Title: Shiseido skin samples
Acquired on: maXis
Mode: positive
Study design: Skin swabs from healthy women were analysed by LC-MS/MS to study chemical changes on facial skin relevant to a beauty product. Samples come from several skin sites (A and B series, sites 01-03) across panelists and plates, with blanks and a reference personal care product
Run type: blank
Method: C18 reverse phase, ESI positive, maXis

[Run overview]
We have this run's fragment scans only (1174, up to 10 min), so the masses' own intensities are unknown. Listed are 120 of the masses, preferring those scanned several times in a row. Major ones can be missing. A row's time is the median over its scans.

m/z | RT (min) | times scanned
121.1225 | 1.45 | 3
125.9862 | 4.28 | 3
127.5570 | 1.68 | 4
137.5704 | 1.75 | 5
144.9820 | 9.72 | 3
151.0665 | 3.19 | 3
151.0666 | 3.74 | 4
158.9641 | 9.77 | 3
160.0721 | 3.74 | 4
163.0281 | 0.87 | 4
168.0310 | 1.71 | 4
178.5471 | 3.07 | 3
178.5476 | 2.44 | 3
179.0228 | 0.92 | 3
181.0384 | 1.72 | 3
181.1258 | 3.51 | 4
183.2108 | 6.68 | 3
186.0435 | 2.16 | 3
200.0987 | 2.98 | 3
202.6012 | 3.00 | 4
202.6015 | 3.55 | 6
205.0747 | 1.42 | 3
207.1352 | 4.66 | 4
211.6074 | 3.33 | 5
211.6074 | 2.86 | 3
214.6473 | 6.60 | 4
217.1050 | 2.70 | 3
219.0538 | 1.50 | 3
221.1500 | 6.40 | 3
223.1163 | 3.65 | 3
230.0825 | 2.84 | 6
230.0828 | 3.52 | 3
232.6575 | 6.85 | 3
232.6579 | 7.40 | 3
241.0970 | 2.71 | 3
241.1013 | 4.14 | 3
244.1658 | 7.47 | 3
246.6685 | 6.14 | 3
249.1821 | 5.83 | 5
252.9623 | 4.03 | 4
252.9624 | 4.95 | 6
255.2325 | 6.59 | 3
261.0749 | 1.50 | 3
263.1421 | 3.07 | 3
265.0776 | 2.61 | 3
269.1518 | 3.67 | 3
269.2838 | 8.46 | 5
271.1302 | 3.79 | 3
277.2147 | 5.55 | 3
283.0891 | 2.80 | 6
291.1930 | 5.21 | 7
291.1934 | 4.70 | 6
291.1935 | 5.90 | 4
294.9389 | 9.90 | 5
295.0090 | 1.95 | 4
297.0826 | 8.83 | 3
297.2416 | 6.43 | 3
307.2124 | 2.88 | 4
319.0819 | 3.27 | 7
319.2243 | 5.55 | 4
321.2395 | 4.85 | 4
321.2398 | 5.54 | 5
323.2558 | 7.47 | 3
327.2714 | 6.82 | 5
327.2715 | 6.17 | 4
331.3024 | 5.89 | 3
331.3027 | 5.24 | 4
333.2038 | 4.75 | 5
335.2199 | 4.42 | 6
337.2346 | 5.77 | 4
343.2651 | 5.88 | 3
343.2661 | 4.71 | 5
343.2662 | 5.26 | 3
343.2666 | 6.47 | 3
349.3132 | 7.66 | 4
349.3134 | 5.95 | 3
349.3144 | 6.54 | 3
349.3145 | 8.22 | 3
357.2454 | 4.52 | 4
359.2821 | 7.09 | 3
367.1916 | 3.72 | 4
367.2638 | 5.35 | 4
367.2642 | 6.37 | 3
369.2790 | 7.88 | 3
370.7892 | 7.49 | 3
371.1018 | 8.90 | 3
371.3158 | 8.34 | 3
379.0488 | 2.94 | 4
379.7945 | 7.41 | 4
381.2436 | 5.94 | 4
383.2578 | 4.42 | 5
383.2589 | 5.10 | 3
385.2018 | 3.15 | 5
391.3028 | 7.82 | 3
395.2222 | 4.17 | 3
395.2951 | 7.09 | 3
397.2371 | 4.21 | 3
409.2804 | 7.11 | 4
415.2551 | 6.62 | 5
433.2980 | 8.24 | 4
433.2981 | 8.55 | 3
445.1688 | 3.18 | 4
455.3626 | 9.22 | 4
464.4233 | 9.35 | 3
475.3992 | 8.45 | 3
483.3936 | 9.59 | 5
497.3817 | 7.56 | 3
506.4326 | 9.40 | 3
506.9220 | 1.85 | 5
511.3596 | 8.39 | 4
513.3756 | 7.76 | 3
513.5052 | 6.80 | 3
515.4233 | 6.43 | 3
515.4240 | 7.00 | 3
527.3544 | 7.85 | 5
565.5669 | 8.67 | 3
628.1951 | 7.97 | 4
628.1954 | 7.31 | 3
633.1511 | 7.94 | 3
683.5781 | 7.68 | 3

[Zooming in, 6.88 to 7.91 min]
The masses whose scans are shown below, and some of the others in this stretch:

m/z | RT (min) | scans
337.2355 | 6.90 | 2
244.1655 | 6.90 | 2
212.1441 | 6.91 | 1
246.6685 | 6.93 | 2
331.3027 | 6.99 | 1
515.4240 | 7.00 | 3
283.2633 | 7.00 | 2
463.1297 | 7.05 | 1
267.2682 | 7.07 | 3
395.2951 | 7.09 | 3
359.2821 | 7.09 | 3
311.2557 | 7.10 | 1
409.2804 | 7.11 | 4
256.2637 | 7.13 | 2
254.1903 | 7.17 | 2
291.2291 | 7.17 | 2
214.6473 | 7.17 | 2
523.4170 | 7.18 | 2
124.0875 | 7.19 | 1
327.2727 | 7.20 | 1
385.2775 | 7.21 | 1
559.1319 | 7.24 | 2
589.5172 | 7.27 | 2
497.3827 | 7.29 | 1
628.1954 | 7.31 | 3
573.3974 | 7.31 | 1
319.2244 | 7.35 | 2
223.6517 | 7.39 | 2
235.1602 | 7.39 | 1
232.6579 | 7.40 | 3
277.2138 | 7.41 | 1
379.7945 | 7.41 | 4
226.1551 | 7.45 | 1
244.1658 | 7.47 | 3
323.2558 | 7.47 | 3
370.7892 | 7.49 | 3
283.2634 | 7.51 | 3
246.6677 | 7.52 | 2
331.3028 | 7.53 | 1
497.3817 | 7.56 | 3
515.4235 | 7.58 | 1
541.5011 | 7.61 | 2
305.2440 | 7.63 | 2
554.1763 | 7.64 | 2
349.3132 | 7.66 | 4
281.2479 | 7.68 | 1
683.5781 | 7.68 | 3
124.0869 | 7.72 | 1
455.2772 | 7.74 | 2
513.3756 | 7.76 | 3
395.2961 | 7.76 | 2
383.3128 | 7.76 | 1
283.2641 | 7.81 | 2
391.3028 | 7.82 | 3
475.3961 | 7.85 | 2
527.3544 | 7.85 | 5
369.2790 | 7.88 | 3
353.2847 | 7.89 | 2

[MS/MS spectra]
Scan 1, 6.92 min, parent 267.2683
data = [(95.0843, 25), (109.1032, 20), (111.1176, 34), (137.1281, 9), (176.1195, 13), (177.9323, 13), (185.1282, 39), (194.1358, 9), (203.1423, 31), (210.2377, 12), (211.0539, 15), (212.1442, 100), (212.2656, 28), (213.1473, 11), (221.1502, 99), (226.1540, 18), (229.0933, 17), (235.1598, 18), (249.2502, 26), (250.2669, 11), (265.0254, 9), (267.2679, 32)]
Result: Tentative composition C18H35O+. A better scan would help confirm this. Much of the strong signal is not assigned to this ion.

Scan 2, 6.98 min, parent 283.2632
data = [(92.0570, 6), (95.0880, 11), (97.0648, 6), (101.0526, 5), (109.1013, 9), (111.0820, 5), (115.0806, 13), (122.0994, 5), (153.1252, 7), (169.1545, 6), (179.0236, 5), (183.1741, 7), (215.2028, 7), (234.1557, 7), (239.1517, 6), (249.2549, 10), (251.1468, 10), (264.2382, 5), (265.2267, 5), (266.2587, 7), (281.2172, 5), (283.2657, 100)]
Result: Tentative composition C18H35O2+.

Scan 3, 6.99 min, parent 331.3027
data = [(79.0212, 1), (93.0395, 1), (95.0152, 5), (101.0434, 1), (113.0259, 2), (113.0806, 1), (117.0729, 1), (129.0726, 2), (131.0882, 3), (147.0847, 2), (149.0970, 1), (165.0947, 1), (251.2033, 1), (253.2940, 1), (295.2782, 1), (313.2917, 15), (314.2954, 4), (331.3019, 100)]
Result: Mass differences fit H2O to 313.2917. Small ions: 113.0806 C4H9N4+. No confident formula. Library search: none.

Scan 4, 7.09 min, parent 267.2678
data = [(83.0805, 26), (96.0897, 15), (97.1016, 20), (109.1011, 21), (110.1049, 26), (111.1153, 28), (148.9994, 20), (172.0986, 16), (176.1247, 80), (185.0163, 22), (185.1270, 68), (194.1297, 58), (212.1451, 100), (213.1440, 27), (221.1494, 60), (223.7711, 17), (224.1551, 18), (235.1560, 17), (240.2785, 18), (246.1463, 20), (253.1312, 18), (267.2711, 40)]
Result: Tentative composition C18H35O+. Much of the strong signal is not assigned to this ion.

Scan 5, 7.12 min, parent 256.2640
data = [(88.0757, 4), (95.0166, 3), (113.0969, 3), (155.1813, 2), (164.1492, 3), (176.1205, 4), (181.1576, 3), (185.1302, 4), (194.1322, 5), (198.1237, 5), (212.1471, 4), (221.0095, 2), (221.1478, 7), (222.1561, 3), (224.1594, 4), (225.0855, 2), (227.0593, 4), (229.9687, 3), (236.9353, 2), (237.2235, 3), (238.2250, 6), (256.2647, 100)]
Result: Tentative composition C16H34NO+.

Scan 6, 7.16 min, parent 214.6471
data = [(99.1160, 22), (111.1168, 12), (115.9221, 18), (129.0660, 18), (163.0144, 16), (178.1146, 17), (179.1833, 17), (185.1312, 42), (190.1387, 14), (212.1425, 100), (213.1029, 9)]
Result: No confident formula. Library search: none.

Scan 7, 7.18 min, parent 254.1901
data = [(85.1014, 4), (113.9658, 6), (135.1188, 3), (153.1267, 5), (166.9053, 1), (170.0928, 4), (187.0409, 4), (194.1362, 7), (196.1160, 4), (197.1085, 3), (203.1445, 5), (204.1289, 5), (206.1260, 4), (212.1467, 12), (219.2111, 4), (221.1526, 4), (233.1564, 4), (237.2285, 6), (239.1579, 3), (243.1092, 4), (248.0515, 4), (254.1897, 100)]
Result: Small ions: 135.1188 C10H15+, 85.1014 C6H13+. No confident formula. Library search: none.

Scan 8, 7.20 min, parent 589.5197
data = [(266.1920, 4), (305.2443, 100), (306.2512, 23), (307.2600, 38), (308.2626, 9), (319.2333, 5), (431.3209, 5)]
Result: Tentative composition C36H70NaO4+. (p = 0.54)

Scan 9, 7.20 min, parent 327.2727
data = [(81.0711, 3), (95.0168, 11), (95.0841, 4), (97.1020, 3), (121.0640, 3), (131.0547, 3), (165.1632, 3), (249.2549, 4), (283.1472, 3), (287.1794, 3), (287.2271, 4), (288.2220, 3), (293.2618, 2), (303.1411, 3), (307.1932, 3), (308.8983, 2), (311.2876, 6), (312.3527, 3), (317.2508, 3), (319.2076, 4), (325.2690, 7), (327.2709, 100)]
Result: Small ions: 97.1020 C7H13+, 81.0711 C6H9+. No confident formula. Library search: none.

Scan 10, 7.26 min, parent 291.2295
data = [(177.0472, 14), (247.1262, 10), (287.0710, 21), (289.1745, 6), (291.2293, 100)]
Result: Tentative composition C17H32NaO2+. Another ion of the same compound would help confirm this.

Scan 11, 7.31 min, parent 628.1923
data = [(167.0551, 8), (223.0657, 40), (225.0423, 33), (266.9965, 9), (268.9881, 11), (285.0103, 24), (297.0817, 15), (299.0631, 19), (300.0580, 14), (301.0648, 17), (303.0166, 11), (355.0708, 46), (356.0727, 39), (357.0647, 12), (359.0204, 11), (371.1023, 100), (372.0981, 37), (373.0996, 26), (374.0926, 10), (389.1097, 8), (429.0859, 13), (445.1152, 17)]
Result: Tentative composition C27H34NO16+. (p = 0.81). Class: Flavonoids.
Peaks:
167.0551 C5H11O6+
266.9965 C7H7O11+
285.0103 C7H9O12+
297.0817 C10H17O10+
299.0631 C9H15O11+
300.0580 C8H14NO11+
373.0996 C12H21O13+
374.0926 C11H20NO13+
389.1097 C16H21O11+
429.0859 C14H21O15+

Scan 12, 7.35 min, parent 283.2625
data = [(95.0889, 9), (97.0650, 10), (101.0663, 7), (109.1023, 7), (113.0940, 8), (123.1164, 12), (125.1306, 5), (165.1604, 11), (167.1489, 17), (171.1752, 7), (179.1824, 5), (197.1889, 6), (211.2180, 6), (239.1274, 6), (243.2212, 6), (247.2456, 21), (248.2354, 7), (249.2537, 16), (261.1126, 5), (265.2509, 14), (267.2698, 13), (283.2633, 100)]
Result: Tentative composition C18H35O2+.

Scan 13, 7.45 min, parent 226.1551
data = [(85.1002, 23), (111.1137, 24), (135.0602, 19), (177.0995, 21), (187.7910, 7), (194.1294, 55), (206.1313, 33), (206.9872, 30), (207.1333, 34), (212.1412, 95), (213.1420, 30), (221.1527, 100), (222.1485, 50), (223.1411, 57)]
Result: Mass differences fit CH4O to 194.1294. Small ions: 85.1002 C6H13+. No confident formula. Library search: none.

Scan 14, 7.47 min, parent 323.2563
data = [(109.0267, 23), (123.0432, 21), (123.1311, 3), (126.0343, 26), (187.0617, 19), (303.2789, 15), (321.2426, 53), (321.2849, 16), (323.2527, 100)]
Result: Tentative composition C18H36NaO3+. Another ion of the same compound would help confirm this.

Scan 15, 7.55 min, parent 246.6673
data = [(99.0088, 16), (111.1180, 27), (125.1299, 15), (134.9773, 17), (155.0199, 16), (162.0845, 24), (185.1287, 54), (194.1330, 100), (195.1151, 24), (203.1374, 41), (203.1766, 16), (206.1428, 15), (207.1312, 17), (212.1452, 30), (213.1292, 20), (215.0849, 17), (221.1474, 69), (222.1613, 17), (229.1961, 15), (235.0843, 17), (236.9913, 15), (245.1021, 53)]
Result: No confident formula. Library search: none.

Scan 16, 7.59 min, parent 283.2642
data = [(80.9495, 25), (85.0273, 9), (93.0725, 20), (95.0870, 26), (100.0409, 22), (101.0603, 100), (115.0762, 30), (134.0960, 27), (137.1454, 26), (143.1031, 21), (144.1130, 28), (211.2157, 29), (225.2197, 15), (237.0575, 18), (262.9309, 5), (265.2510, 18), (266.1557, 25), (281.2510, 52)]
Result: Small ions: 95.0870 C7H11+. No confident formula. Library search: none.

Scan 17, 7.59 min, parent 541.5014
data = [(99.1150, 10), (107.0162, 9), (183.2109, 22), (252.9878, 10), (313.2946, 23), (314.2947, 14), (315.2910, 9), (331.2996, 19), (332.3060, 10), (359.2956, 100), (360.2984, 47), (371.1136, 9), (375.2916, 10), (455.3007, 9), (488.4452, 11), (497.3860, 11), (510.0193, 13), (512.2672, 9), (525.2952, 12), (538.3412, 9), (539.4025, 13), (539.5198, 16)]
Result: Tentative formulas, best first: C37H65O2+ 0.27. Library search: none.

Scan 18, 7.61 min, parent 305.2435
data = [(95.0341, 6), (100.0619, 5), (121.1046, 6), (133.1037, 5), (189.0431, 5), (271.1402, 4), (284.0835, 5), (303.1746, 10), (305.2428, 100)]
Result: Tentative composition C18H34NaO2+. Another ion of the same compound would help confirm this.

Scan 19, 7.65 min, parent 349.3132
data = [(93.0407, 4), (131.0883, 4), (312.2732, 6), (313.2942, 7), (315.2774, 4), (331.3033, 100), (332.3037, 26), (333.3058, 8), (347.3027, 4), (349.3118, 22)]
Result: Tentative composition C23H41O2+. A better scan would help confirm this. (p = 0.71).
Peaks:
331.3033 C23H39O+
349.3118 precursor

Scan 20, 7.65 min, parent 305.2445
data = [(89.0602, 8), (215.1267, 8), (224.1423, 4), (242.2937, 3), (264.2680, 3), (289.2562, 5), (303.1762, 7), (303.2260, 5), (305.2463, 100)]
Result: Composition C18H34NaO2+; not identified further. Another ion of the same compound would help confirm this.

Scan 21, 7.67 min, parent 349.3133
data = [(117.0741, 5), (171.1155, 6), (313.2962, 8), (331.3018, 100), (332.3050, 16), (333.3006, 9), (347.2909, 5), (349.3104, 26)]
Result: Tentative composition C23H41O2+. A better scan would help confirm this. (p = 0.71).
Peaks:
171.1155 C13H15+
331.3018 C23H39O+
349.3104 precursor

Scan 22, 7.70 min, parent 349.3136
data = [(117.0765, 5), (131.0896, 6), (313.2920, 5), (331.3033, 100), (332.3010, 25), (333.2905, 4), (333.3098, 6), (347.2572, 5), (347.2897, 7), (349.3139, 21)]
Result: Tentative composition C23H41O2+. A better scan would help confirm this. (p = 0.70).
Peaks:
313.2920 C23H37+
331.3033 C23H39O+
349.3139 precursor

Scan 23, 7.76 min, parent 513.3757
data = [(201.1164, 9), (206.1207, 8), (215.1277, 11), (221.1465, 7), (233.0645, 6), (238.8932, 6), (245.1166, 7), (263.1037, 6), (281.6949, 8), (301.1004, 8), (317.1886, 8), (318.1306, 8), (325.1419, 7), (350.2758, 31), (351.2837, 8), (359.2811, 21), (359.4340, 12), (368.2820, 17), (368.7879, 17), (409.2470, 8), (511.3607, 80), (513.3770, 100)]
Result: Tentative composition C27H54NaO7+. Another ion of the same compound would help confirm this.

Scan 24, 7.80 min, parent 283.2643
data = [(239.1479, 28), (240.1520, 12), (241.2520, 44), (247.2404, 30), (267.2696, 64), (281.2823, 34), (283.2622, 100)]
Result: Tentative composition C18H35O2+.

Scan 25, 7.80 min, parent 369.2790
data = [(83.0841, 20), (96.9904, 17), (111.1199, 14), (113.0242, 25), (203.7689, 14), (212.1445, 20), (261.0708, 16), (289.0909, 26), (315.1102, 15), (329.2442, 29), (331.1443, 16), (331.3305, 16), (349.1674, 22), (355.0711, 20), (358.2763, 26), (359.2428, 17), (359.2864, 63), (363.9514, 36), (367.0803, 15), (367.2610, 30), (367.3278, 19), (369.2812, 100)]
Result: Small ions: 113.0242 C5H5O3+, 83.0841 C6H11+. No confident formula. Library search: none.

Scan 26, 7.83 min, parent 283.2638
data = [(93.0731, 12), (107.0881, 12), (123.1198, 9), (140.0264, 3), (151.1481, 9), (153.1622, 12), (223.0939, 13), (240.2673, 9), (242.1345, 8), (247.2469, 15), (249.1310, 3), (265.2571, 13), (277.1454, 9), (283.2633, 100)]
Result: Composition C18H35O2+; not identified further. A better scan would help confirm this.

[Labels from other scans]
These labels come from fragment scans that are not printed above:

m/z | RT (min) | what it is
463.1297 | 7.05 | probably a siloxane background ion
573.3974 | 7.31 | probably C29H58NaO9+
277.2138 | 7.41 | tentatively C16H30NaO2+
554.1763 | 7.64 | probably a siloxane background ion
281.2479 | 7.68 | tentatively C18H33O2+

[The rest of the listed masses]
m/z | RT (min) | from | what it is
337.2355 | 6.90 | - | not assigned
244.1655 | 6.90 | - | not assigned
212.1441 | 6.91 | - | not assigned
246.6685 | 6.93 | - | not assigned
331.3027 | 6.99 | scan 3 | not assigned
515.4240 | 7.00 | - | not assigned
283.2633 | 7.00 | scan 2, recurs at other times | tentatively C18H35O2+ (perhaps background, or a peak's tail)
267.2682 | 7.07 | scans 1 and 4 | tentatively C18H35O+ (the spectrum may be mixed)
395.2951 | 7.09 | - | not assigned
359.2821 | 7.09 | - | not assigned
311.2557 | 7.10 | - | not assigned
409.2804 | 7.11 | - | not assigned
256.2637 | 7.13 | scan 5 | tentatively C16H34NO+
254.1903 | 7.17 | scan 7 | not assigned
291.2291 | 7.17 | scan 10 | tentatively C17H32NaO2+
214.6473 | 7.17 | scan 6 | not assigned
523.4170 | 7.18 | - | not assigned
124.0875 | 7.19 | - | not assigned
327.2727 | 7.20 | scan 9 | not assigned
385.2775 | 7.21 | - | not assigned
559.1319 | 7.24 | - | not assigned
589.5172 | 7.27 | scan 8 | tentatively C36H70NaO4+
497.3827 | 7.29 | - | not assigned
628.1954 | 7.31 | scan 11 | tentatively C27H34NO16+
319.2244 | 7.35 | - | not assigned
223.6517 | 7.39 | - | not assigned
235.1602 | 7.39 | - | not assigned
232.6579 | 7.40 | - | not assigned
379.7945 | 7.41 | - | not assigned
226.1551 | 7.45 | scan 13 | not assigned
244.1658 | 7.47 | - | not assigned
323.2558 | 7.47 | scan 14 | tentatively C18H36NaO3+
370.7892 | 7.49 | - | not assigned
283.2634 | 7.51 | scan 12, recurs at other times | tentatively C18H35O2+ (perhaps background, or a peak's tail)
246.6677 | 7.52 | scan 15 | not assigned
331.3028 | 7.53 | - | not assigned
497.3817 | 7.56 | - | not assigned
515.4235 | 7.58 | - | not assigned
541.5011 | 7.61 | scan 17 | not assigned
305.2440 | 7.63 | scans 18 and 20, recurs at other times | tentatively C18H34NaO2+ (perhaps background, or a peak's tail)
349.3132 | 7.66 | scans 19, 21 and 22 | tentatively C23H41O2+
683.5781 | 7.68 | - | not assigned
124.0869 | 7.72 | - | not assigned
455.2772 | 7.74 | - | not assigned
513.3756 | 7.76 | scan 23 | tentatively C27H54NaO7+
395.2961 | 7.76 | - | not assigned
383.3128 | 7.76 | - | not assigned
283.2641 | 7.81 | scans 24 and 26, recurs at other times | tentatively C18H35O2+ (perhaps background, or a peak's tail)
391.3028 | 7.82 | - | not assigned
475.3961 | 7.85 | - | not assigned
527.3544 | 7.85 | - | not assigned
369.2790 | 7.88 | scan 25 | not assigned
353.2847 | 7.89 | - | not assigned